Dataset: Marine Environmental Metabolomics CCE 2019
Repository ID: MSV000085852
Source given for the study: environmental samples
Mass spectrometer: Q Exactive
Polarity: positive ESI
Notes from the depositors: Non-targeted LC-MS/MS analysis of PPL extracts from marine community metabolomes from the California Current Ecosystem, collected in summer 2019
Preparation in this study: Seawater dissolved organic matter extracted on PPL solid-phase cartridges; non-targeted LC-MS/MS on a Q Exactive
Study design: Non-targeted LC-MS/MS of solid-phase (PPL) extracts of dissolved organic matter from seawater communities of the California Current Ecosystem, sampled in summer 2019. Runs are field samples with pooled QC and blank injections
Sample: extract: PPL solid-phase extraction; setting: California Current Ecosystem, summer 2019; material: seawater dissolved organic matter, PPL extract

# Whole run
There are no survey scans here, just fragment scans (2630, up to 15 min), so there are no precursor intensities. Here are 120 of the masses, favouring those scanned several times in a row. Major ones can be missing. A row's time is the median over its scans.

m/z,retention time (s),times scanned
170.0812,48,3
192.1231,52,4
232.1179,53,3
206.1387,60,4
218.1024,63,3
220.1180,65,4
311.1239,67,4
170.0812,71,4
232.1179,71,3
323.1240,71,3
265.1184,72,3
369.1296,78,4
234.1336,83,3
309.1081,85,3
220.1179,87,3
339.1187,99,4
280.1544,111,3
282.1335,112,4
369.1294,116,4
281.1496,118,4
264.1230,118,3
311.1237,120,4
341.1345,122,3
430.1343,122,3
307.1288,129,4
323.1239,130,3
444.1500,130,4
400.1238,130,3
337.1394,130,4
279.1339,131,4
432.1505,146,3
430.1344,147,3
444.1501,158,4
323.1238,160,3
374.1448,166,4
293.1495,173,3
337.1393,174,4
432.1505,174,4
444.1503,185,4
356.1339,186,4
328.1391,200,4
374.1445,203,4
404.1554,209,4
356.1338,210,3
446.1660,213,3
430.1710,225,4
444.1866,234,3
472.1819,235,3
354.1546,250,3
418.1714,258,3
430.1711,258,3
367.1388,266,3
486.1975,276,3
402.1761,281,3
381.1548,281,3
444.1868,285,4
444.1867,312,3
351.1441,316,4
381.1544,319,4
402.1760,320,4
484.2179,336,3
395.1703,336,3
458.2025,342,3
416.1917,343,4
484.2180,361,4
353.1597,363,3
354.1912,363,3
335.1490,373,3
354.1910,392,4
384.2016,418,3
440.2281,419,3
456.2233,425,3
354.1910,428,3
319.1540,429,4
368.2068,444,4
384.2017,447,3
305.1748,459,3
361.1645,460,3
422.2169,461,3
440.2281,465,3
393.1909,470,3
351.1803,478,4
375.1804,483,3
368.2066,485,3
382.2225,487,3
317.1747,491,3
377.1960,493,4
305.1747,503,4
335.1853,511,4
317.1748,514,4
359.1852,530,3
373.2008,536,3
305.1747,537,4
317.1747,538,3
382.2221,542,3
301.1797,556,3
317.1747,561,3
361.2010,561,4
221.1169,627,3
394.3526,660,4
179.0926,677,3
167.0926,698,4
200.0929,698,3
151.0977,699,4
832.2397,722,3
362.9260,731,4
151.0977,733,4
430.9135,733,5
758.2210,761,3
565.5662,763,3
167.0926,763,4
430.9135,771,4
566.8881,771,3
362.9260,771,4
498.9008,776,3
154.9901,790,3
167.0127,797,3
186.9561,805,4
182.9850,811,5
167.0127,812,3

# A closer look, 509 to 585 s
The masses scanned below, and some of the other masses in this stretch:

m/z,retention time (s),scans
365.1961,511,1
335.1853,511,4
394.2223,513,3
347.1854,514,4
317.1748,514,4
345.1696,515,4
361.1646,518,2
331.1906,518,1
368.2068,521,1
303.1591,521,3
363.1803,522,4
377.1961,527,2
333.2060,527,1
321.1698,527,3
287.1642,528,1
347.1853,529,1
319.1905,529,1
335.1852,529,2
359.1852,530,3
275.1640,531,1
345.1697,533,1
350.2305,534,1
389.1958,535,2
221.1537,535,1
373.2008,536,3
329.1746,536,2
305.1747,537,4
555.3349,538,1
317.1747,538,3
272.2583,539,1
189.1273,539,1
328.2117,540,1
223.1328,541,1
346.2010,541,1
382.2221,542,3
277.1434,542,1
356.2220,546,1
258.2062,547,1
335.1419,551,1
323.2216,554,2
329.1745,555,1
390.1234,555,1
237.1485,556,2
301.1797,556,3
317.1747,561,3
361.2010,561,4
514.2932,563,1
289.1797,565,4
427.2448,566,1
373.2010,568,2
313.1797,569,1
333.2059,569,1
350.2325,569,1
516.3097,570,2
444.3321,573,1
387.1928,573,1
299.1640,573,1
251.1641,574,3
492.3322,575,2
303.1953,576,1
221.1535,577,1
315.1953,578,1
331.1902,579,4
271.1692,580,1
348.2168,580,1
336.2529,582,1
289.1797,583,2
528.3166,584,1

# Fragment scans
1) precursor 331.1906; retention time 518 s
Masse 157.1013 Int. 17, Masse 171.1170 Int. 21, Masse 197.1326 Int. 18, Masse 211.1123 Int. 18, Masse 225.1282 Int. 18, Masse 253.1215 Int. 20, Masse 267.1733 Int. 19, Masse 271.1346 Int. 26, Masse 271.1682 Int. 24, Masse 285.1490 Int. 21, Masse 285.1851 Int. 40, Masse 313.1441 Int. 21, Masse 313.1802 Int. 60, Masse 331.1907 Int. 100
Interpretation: Ion formula C20H27O4+; adduct and structure open.
Peak formulas, by exact mass:
- 331.1907 = C20H27O4+ (precursor)
- 313.1802 = C20H25O3+ (loss of H2O)
- 285.1851 = C19H25O2+ (loss of CH2O2)
- 285.1490 = C18H21O3+ (loss of C2H6O)
- 271.1346 = C17H19O3+ (loss of C3H8O)
- 225.1282 = C16H17O+
- 211.1123 = C15H15O+
- 197.1326 = C15H17+
- 171.1170 = C13H15+

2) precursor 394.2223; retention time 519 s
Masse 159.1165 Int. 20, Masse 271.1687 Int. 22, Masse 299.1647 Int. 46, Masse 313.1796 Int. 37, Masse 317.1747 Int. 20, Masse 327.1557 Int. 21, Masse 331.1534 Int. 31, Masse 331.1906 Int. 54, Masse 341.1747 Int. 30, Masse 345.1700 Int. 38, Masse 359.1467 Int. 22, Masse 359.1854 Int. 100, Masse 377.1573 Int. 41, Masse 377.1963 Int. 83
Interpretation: Likely formula C21H28O6 ([M+NH4]+, ion C21H32NO6+).
Peak formulas, by exact mass:
- 377.1963 = C21H29O6+ (loss of NH3)
- 359.1854 = C21H27O5+ (loss of H2O + NH3)
- 345.1700 = C20H25O5+
- 341.1747 = C21H25O4+ (loss of 2 H2O + NH3)
- 331.1906 = C20H27O4+ (loss of CH5NO2)
- 317.1747 = C19H25O4+ (loss of C2H7NO2)
- 313.1796 = C20H25O3+
- 299.1647 = C19H23O3+
- 159.1165 = C12H15+

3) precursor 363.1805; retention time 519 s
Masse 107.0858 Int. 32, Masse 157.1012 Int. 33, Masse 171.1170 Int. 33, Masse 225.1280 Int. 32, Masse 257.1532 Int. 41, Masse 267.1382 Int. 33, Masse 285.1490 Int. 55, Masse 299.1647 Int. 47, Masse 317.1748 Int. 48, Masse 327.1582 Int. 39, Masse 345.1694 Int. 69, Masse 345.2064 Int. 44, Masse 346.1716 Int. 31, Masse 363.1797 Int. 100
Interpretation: Ion formula C20H27O6+; adduct and structure open.
Peak formulas, by exact mass:
- 363.1797 = C20H27O6+ (precursor)
- 345.1694 = C20H25O5+ (loss of H2O)
- 317.1748 = C19H25O4+ (loss of CH2O2)
- 299.1647 = C19H23O3+ (loss of CH2O2 + H2O)
- 285.1490 = C18H21O3+ (loss of C2H6O3)
- 267.1382 = C18H19O2+
- 225.1280 = C16H17O+
- 171.1170 = C13H15+
- 107.0858 = C8H11+

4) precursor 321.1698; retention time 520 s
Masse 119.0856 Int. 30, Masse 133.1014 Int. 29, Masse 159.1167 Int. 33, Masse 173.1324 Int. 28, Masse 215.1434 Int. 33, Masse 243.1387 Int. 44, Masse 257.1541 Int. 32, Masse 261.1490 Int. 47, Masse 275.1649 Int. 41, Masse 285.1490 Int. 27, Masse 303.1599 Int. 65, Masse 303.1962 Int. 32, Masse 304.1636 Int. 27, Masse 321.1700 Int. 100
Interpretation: Likely formula C18H24O5 ([M+H]+, ion C18H25O5+).
Peak formulas, by exact mass:
- 321.1700 = C18H25O5+ (precursor)
- 303.1599 = C18H23O4+ (loss of H2O)
- 285.1490 = C18H21O3+ (loss of 2 H2O)
- 275.1649 = C17H23O3+ (loss of CH2O2)
- 261.1490 = C16H21O3+ (loss of C2H4O2)
- 257.1541 = C17H21O2+ (loss of CH2O2 + H2O)
- 243.1387 = C16H19O2+ (loss of C2H6O3)
- 215.1434 = C15H19O+
- 173.1324 = C13H17+
- 159.1167 = C12H15+
- 133.1014 = C10H13+
- 119.0856 = C9H11+

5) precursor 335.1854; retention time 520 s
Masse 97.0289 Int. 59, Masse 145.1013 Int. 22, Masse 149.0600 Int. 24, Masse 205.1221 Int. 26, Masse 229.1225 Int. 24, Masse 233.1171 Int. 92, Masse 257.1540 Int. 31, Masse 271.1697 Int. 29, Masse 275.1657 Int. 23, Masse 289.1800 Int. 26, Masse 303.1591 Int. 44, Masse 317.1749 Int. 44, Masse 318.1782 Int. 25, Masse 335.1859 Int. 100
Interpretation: Ion formula C19H27O5+; adduct and structure open.
Peak formulas, by exact mass:
- 335.1859 = C19H27O5+ (precursor)
- 317.1749 = C19H25O4+ (loss of H2O)
- 303.1591 = C18H23O4+ (loss of CH4O)
- 289.1800 = C18H25O3+ (loss of CH2O2)
- 275.1657 = C17H23O3+ (loss of C2H4O2)
- 271.1697 = C18H23O2+ (loss of CH2O2 + H2O)
- 257.1540 = C17H21O2+ (loss of C2H6O3)
- 233.1171 = C14H17O3+
- 229.1225 = C15H17O2+
- 205.1221 = C13H17O2+
- 149.0600 = C9H9O2+
- 97.0289 = C5H5O2+

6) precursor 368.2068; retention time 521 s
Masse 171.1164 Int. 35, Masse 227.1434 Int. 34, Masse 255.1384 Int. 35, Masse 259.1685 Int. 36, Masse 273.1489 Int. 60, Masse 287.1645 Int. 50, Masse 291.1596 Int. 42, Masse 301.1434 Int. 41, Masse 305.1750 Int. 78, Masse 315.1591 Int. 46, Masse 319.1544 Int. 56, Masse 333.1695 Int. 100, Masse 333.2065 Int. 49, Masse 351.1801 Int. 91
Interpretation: Likely formula C19H26O6 ([M+NH4]+, ion C19H30NO6+).
Peak formulas, by exact mass:
- 351.1801 = C19H27O6+ (loss of NH3)
- 333.1695 = C19H25O5+ (loss of H2O + NH3)
- 319.1544 = C18H23O5+
- 315.1591 = C19H23O4+ (loss of 2 H2O + NH3)
- 305.1750 = C18H25O4+ (loss of CH5NO2)
- 301.1434 = C18H21O4+
- 291.1596 = C17H23O4+ (loss of C2H7NO2)
- 287.1645 = C18H23O3+
- 273.1489 = C17H21O3+
- 255.1384 = C17H19O2+
- 227.1434 = C16H19O+
- 171.1164 = C13H15+

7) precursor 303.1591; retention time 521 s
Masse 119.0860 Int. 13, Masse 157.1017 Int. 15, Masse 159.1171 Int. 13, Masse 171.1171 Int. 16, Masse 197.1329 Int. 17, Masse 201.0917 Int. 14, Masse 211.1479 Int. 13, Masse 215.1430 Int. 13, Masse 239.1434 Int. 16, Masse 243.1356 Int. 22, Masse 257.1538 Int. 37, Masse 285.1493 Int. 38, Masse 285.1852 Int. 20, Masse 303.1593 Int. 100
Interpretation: Ion formula C18H23O4+; adduct and structure open.
Peak formulas, by exact mass:
- 303.1593 = C18H23O4+ (precursor)
- 285.1493 = C18H21O3+ (loss of H2O)
- 257.1538 = C17H21O2+ (loss of CH2O2)
- 239.1434 = C17H19O+ (loss of CH2O2 + H2O)
- 215.1430 = C15H19O+ (loss of C3H4O3)
- 211.1479 = C16H19+ (loss of C2H4O4)
- 201.0917 = C13H13O2+
- 197.1329 = C15H17+
- 171.1171 = C13H15+
- 159.1171 = C12H15+
- 119.0860 = C9H11+

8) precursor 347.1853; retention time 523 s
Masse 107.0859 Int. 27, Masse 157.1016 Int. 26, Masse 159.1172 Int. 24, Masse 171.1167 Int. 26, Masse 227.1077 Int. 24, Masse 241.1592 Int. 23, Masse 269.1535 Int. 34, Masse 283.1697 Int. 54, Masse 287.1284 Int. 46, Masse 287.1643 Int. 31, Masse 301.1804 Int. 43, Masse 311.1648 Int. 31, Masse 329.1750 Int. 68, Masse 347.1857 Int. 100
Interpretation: Ion formula C20H27O5+; adduct and structure open.
Peak formulas, by exact mass:
- 347.1857 = C20H27O5+ (precursor)
- 329.1750 = C20H25O4+ (loss of H2O)
- 311.1648 = C20H23O3+ (loss of 2 H2O)
- 301.1804 = C19H25O3+ (loss of CH2O2)
- 287.1643 = C18H23O3+ (loss of C2H4O2)
- 287.1284 = C17H19O4+ (loss of C3H8O)
- 283.1697 = C19H23O2+ (loss of CH2O2 + H2O)
- 269.1535 = C18H21O2+ (loss of C2H6O3)
- 241.1592 = C17H21O+
- 227.1077 = C15H15O2+
- 171.1167 = C13H15+
- 159.1172 = C12H15+
- 107.0859 = C8H11+

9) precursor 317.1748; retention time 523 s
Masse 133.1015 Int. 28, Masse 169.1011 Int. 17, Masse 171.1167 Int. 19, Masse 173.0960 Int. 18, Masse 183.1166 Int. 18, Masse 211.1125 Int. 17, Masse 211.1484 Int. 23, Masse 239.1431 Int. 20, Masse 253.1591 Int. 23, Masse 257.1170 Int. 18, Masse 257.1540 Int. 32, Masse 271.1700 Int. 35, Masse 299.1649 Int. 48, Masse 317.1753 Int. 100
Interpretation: Ion formula C19H25O4+; adduct and structure open.
Peak formulas, by exact mass:
- 317.1753 = C19H25O4+ (precursor)
- 299.1649 = C19H23O3+ (loss of H2O)
- 271.1700 = C18H23O2+ (loss of CH2O2)
- 257.1540 = C17H21O2+ (loss of C2H4O2)
- 257.1170 = C16H17O3+ (loss of C3H8O)
- 253.1591 = C18H21O+ (loss of CH2O2 + H2O)
- 239.1431 = C17H19O+ (loss of C2H6O3)
- 211.1484 = C16H19+
- 211.1125 = C15H15O+
- 183.1166 = C14H15+
- 171.1167 = C13H15+
- 169.1011 = C13H13+
- 133.1015 = C10H13+

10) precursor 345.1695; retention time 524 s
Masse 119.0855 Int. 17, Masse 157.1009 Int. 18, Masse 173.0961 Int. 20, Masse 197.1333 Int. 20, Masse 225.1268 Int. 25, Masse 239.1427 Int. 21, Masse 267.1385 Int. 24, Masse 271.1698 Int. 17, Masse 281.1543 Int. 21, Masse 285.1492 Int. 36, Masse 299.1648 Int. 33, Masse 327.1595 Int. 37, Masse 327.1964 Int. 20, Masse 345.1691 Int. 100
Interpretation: Ion formula C20H25O5+; adduct and structure open.
Peak formulas, by exact mass:
- 345.1691 = C20H25O5+ (precursor)
- 327.1595 = C20H23O4+ (loss of H2O)
- 299.1648 = C19H23O3+ (loss of CH2O2)
- 285.1492 = C18H21O3+ (loss of C2H4O2)
- 281.1543 = C19H21O2+ (loss of CH2O2 + H2O)
- 271.1698 = C18H23O2+ (loss of C2H2O3)
- 267.1385 = C18H19O2+ (loss of C2H6O3)
- 197.1333 = C15H17+
- 119.0855 = C9H11+

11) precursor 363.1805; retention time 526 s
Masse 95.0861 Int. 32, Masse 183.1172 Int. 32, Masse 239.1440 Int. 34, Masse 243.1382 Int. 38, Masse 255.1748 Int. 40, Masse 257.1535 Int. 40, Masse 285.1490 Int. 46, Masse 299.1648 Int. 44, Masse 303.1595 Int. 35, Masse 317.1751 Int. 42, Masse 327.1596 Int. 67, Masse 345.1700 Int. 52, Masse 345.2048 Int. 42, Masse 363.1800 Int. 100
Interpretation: Ion formula C20H27O6+; adduct and structure open.
Peak formulas, by exact mass:
- 363.1800 = C20H27O6+ (precursor)
- 345.1700 = C20H25O5+ (loss of H2O)
- 327.1596 = C20H23O4+ (loss of 2 H2O)
- 317.1751 = C19H25O4+ (loss of CH2O2)
- 303.1595 = C18H23O4+ (loss of C2H4O2)
- 299.1648 = C19H23O3+ (loss of CH2O2 + H2O)
- 285.1490 = C18H21O3+ (loss of C2H6O3)
- 257.1535 = C17H21O2+
- 255.1748 = C18H23O+
- 243.1382 = C16H19O2+
- 239.1440 = C17H19O+
- 183.1172 = C14H15+
- 95.0861 = C7H11+

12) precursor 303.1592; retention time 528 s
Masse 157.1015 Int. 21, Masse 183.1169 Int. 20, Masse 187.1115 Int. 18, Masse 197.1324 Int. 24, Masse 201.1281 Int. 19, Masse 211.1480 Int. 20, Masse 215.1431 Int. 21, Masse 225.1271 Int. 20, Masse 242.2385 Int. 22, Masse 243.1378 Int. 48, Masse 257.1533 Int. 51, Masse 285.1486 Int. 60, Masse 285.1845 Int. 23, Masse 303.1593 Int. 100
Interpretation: Ion formula C18H23O4+; adduct and structure open.
Peak formulas, by exact mass:
- 303.1593 = C18H23O4+ (precursor)
- 285.1486 = C18H21O3+ (loss of H2O)
- 243.1378 = C16H19O2+ (loss of C2H4O2)
- 215.1431 = C15H19O+ (loss of C3H4O3)
- 211.1480 = C16H19+ (loss of C2H4O4)
- 201.1281 = C14H17O+
- 197.1324 = C15H17+
- 187.1115 = C13H15O+
- 183.1169 = C14H15+

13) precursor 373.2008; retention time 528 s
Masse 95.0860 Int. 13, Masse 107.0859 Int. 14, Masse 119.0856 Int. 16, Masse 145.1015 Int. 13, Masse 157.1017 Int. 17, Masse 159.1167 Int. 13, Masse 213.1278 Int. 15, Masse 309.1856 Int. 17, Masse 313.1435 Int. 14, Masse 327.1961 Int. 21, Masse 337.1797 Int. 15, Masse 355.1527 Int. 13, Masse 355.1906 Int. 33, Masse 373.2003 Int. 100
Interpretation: Ion formula C22H29O5+; adduct and structure open.
Peak formulas, by exact mass:
- 373.2003 = C22H29O5+ (precursor)
- 355.1906 = C22H27O4+ (loss of H2O)
- 337.1797 = C22H25O3+ (loss of 2 H2O)
- 327.1961 = C21H27O3+ (loss of CH2O2)
- 313.1435 = C19H21O4+ (loss of C3H8O)
- 309.1856 = C21H25O2+ (loss of CH2O2 + H2O)
- 213.1278 = C15H17O+
- 159.1167 = C12H15+
- 119.0856 = C9H11+
- 107.0859 = C8H11+
- 95.0860 = C7H11+

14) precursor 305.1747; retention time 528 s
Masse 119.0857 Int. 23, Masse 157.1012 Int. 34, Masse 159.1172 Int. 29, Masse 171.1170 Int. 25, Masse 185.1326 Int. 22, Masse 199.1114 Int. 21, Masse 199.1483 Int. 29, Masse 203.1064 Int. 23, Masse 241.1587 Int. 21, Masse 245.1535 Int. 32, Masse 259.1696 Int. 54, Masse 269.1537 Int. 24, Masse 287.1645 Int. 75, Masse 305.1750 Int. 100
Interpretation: Ion formula C18H25O4+; adduct and structure open.
Peak formulas, by exact mass:
- 305.1750 = C18H25O4+ (precursor)
- 287.1645 = C18H23O3+ (loss of H2O)
- 269.1537 = C18H21O2+ (loss of 2 H2O)
- 259.1696 = C17H23O2+ (loss of CH2O2)
- 245.1535 = C16H21O2+ (loss of C2H4O2)
- 241.1587 = C17H21O+ (loss of CH2O2 + H2O)
- 203.1064 = C13H15O2+
- 199.1483 = C15H19+
- 185.1326 = C14H17+
- 171.1170 = C13H15+
- 159.1172 = C12H15+
- 119.0857 = C9H11+

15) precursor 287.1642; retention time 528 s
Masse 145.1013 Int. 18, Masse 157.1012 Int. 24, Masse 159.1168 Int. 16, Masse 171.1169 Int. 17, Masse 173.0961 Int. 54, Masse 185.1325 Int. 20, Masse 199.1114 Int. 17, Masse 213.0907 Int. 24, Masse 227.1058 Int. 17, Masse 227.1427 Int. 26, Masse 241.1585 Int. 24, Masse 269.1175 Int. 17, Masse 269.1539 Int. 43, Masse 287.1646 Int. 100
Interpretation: Ion formula C18H23O3+; adduct and structure open.
Peak formulas, by exact mass:
- 287.1646 = C18H23O3+ (precursor)
- 269.1539 = C18H21O2+ (loss of H2O)
- 241.1585 = C17H21O+ (loss of CH2O2)
- 185.1325 = C14H17+
- 171.1169 = C13H15+
- 159.1168 = C12H15+

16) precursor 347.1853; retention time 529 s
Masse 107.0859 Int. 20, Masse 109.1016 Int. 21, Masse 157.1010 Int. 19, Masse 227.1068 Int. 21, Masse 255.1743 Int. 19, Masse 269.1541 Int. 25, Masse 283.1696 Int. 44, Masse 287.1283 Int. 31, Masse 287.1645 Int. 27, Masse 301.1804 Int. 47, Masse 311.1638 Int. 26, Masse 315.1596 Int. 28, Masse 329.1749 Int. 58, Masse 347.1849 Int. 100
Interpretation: Ion formula C20H27O5+; adduct and structure open.
Peak formulas, by exact mass:
- 347.1849 = C20H27O5+ (precursor)
- 329.1749 = C20H25O4+ (loss of H2O)
- 315.1596 = C19H23O4+ (loss of CH4O)
- 301.1804 = C19H25O3+ (loss of CH2O2)
- 287.1645 = C18H23O3+ (loss of C2H4O2)
- 287.1283 = C17H19O4+ (loss of C3H8O)
- 283.1696 = C19H23O2+ (loss of CH2O2 + H2O)
- 269.1541 = C18H21O2+ (loss of C2H6O3)
- 255.1743 = C18H23O+ (loss of C2H4O4)
- 227.1068 = C15H15O2+
- 109.1016 = C8H13+
- 107.0859 = C8H11+

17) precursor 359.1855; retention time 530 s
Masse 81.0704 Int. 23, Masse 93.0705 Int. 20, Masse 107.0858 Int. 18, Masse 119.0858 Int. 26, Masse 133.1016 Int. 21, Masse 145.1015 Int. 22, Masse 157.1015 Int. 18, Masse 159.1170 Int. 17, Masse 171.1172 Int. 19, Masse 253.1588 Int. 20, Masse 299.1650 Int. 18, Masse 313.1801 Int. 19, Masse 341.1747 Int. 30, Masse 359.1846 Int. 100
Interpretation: Ion formula C21H27O5+; adduct and structure open.
Peak formulas, by exact mass:
- 359.1846 = C21H27O5+ (precursor)
- 341.1747 = C21H25O4+ (loss of H2O)
- 313.1801 = C20H25O3+ (loss of CH2O2)
- 299.1650 = C19H23O3+ (loss of C2H4O2)
- 253.1588 = C18H21O+
- 171.1172 = C13H15+
- 159.1170 = C12H15+
- 133.1016 = C10H13+
- 119.0858 = C9H11+
- 107.0858 = C8H11+
- 93.0705 = C7H9+
- 81.0704 = C6H9+

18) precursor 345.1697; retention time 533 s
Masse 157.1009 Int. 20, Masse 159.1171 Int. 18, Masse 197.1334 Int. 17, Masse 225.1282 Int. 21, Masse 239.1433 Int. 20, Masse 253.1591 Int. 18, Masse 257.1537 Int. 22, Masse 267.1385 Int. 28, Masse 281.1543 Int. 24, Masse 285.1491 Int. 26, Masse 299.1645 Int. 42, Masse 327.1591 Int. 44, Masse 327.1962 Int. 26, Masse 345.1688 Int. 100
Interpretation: Ion formula C20H25O5+; adduct and structure open.
Peak formulas, by exact mass:
- 345.1688 = C20H25O5+ (precursor)
- 327.1591 = C20H23O4+ (loss of H2O)
- 299.1645 = C19H23O3+ (loss of CH2O2)
- 285.1491 = C18H21O3+ (loss of C2H4O2)
- 281.1543 = C19H21O2+ (loss of CH2O2 + H2O)
- 267.1385 = C18H19O2+ (loss of C2H6O3)
- 257.1537 = C17H21O2+ (loss of C3H4O3)
- 253.1591 = C18H21O+ (loss of C2H4O4)
- 239.1433 = C17H19O+
- 225.1282 = C16H17O+
- 197.1334 = C15H17+
- 159.1171 = C12H15+

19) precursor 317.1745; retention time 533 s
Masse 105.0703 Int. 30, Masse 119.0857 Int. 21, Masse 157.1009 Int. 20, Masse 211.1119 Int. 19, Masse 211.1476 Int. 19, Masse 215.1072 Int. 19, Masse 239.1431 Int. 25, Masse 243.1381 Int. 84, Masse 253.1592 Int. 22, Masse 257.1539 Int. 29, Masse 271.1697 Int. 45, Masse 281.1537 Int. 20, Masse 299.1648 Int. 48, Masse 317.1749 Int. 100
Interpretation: Ion formula C19H25O4+; adduct and structure open.
Peak formulas, by exact mass:
- 317.1749 = C19H25O4+ (precursor)
- 299.1648 = C19H23O3+ (loss of H2O)
- 281.1537 = C19H21O2+ (loss of 2 H2O)
- 271.1697 = C18H23O2+ (loss of CH2O2)
- 257.1539 = C17H21O2+ (loss of C2H4O2)
- 253.1592 = C18H21O+ (loss of CH2O2 + H2O)
- 243.1381 = C16H19O2+ (loss of C3H6O2)
- 239.1431 = C17H19O+ (loss of C2H6O3)
- 215.1072 = C14H15O2+
- 211.1119 = C15H15O+
- 119.0857 = C9H11+
- 105.0703 = C8H9+

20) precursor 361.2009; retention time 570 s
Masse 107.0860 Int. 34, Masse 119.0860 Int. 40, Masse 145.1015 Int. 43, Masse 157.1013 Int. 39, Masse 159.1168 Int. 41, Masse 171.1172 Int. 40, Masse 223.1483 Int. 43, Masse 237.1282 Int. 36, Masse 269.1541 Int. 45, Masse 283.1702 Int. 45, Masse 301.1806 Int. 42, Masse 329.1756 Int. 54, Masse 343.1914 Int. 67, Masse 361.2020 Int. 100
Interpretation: Ion formula C21H29O5+; adduct and structure open.
Peak formulas, by exact mass:
- 361.2020 = C21H29O5+ (precursor)
- 343.1914 = C21H27O4+ (loss of H2O)
- 329.1756 = C20H25O4+ (loss of CH4O)
- 301.1806 = C19H25O3+ (loss of C2H4O2)
- 283.1702 = C19H23O2+ (loss of C2H6O3)
- 269.1541 = C18H21O2+ (loss of C3H8O3)
- 223.1483 = C17H19+
- 171.1172 = C13H15+
- 159.1168 = C12H15+
- 119.0860 = C9H11+
- 107.0860 = C8H11+

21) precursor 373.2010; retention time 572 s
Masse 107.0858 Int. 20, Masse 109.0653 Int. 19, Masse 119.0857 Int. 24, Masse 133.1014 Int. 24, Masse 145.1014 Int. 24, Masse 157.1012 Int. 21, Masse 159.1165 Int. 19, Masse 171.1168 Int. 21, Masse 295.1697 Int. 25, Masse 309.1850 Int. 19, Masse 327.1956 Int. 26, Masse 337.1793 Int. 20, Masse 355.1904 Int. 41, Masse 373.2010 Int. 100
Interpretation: Ion formula C22H29O5+; adduct and structure open.
Peak formulas, by exact mass:
- 373.2010 = C22H29O5+ (precursor)
- 355.1904 = C22H27O4+ (loss of H2O)
- 327.1956 = C21H27O3+ (loss of CH2O2)
- 309.1850 = C21H25O2+ (loss of CH2O2 + H2O)
- 295.1697 = C20H23O2+ (loss of C2H6O3)
- 171.1168 = C13H15+
- 159.1165 = C12H15+
- 133.1014 = C10H13+
- 119.0857 = C9H11+
- 109.0653 = C7H9O+
- 107.0858 = C8H11+

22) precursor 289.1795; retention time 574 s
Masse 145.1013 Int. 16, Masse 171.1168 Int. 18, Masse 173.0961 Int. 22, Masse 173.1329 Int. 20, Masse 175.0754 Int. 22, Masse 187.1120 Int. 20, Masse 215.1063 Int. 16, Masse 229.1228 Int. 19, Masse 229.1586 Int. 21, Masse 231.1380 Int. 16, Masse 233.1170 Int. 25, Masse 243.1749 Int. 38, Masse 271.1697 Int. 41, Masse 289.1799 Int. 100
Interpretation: Ion formula C18H25O3+; adduct and structure open.
Peak formulas, by exact mass:
- 289.1799 = C18H25O3+ (precursor)
- 271.1697 = C18H23O2+ (loss of H2O)
- 243.1749 = C17H23O+ (loss of CH2O2)
- 231.1380 = C15H19O2+ (loss of C3H6O)
- 229.1586 = C16H21O+ (loss of C2H4O2)
- 229.1228 = C15H17O2+ (loss of C3H8O)
- 187.1120 = C13H15O+
- 175.0754 = C11H11O2+
- 173.1329 = C13H17+
- 171.1168 = C13H15+
Ranked candidates for C18H24O3 [M+H]+:
- CC(=O)C=CC=C(C)C=CC1=C(C)C(=O)C(O)CC1(C)C (0.07)
- Hynapene B, CC1=C(C=CC=CC(=O)O)C2C(C)CC(C)CC2CC1=O (0.03)
- CC(C=CC1(O)C(C)=C(C2CC2)C(=O)CC1(C)C)=CC=O (0.03)
- none of these (0.87)

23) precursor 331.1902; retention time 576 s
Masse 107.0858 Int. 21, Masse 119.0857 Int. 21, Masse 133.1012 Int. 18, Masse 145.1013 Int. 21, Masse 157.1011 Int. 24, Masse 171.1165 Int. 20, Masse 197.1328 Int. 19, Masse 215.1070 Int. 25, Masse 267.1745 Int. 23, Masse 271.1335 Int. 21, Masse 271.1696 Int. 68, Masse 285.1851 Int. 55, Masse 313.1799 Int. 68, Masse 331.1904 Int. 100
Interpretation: Ion formula C20H27O4+; adduct and structure open.
Peak formulas, by exact mass:
- 331.1904 = C20H27O4+ (precursor)
- 313.1799 = C20H25O3+ (loss of H2O)
- 285.1851 = C19H25O2+ (loss of CH2O2)
- 271.1696 = C18H23O2+ (loss of C2H4O2)
- 271.1335 = C17H19O3+ (loss of C3H8O)
- 267.1745 = C19H23O+ (loss of CH2O2 + H2O)
- 215.1070 = C14H15O2+
- 197.1328 = C15H17+
- 171.1165 = C13H15+
- 133.1012 = C10H13+
- 119.0857 = C9H11+
- 107.0858 = C8H11+

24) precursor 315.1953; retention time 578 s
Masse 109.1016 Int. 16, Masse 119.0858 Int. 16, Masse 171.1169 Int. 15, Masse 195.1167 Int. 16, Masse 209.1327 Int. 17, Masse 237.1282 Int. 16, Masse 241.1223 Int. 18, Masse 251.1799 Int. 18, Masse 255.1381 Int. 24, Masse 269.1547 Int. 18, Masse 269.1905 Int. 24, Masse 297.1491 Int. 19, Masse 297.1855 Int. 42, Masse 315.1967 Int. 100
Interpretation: Ion formula C20H27O3+; adduct and structure open.
Peak formulas, by exact mass:
- 315.1967 = C20H27O3+ (precursor)
- 297.1855 = C20H25O2+ (loss of H2O)
- 269.1905 = C19H25O+ (loss of CH2O2)
- 269.1547 = C18H21O2+ (loss of C2H6O)
- 255.1381 = C17H19O2+ (loss of C3H8O)
- 251.1799 = C19H23+ (loss of CH2O2 + H2O)
- 241.1223 = C16H17O2+ (loss of C4H10O)
- 237.1282 = C17H17O+
- 209.1327 = C16H17+
- 195.1167 = C15H15+
- 171.1169 = C13H15+
- 119.0858 = C9H11+
- 109.1016 = C8H13+

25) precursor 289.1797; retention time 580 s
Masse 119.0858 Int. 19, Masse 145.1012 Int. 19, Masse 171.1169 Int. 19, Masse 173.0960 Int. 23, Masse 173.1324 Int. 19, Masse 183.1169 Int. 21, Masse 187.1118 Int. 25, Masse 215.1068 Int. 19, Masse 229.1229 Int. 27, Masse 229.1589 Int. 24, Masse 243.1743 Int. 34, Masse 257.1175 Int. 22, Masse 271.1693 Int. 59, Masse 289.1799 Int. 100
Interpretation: Ion formula C18H25O3+; adduct and structure open.
Peak formulas, by exact mass:
- 289.1799 = C18H25O3+ (precursor)
- 271.1693 = C18H23O2+ (loss of H2O)
- 243.1743 = C17H23O+ (loss of CH2O2)
- 229.1589 = C16H21O+ (loss of C2H4O2)
- 229.1229 = C15H17O2+ (loss of C3H8O)
- 215.1068 = C14H15O2+ (loss of C4H10O)
- 187.1118 = C13H15O+
- 183.1169 = C14H15+
- 173.1324 = C13H17+
- 171.1169 = C13H15+
- 119.0858 = C9H11+

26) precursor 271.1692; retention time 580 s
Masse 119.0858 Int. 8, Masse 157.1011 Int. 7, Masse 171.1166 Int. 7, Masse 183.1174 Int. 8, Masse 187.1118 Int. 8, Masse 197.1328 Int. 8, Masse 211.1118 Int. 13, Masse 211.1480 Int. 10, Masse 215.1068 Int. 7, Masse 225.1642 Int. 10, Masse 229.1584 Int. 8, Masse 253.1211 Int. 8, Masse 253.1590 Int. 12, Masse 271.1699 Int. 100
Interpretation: Ion formula C18H23O2+; adduct and structure open.
Peak formulas, by exact mass:
- 271.1699 = C18H23O2+ (precursor)
- 253.1590 = C18H21O+ (loss of H2O)
- 225.1642 = C17H21+ (loss of CH2O2)
- 215.1068 = C14H15O2+ (loss of C4H8)
- 211.1480 = C16H19+ (loss of C2H4O2)
- 211.1118 = C15H15O+ (loss of C3H8O)
- 197.1328 = C15H17+ (loss of C3H6O2)
- 187.1118 = C13H15O+ (loss of C5H8O)
- 183.1174 = C14H15+ (loss of C4H8O2)
- 171.1166 = C13H15+
- 119.0858 = C9H11+

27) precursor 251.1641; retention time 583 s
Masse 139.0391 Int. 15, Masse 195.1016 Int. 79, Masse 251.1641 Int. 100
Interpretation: Ion formula C15H23O3+; adduct and structure open. Likely class: Benzene and substituted derivatives.
Peak formulas, by exact mass:
- 251.1641 = C15H23O3+ (precursor)
- 195.1016 = C11H15O3+ (loss of C4H8)
- 139.0391 = C7H7O3+

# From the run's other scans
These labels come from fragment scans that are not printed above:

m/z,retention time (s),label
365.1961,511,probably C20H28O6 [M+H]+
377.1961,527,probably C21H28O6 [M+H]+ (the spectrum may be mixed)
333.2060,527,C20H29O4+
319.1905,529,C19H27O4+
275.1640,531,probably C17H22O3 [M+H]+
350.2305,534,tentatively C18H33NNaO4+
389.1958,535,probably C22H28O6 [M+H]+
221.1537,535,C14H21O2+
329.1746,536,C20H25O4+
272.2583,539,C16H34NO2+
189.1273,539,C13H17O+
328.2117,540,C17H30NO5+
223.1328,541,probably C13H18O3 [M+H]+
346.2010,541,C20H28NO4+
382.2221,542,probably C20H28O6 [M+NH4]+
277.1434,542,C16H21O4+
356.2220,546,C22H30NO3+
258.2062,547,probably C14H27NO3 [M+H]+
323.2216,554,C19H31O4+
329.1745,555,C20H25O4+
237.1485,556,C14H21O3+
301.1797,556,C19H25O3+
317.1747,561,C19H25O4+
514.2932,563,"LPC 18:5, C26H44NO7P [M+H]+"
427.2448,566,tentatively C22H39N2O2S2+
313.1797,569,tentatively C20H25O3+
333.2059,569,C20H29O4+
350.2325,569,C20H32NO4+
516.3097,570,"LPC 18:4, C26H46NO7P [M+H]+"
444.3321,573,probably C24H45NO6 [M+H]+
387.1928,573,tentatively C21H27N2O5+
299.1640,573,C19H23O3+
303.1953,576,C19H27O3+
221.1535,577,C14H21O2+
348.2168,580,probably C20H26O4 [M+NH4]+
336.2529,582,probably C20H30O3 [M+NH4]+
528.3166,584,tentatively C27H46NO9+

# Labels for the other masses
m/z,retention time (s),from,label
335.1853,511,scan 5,C19H27O5+
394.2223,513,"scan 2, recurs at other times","probably C21H28O6 [M+NH4]+ (perhaps background, or a peak's tail)"
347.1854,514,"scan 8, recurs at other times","C20H27O5+ (perhaps background, or a peak's tail)"
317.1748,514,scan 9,C19H25O4+
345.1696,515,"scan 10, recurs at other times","C20H25O5+ (perhaps background, or a peak's tail)"
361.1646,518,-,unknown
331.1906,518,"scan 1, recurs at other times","C20H27O4+ (perhaps background, or a peak's tail)"
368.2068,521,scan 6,probably C19H26O6 [M+NH4]+
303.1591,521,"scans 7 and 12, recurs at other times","C18H23O4+ (perhaps background, or a peak's tail)"
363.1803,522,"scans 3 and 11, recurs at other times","C20H27O6+ (perhaps background, or a peak's tail)"
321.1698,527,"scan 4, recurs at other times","probably C18H24O5 [M+H]+ (perhaps background, or a peak's tail)"
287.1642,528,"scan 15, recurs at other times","C18H23O3+ (perhaps background, or a peak's tail)"
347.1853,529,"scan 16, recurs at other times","C20H27O5+ (perhaps background, or a peak's tail)"
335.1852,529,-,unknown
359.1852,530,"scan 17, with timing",probably [M+H-H2O]+ of the molecule that gives 377.1961 (C21H28O6)
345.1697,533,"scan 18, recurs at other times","C20H25O5+ (perhaps background, or a peak's tail)"
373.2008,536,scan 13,C22H29O5+
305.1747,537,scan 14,C18H25O4+
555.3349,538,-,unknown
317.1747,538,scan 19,C19H25O4+
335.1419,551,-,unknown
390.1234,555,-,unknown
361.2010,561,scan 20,C21H29O5+
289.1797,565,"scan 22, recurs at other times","C18H25O3+ (perhaps background, or a peak's tail)"
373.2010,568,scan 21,C22H29O5+
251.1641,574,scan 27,C15H23O3+
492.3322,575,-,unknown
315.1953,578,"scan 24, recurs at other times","C20H27O3+ (perhaps background, or a peak's tail)"
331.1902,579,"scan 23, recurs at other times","C20H27O4+ (perhaps background, or a peak's tail)"
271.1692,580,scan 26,C18H23O2+
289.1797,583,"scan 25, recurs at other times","C18H25O3+ (perhaps background, or a peak's tail)"

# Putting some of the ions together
- At 527 s, 2 masses probably come from one molecule, C21H28O6: 377.1961 [M+H]+ and 359.1852 [M+H-H2O]+.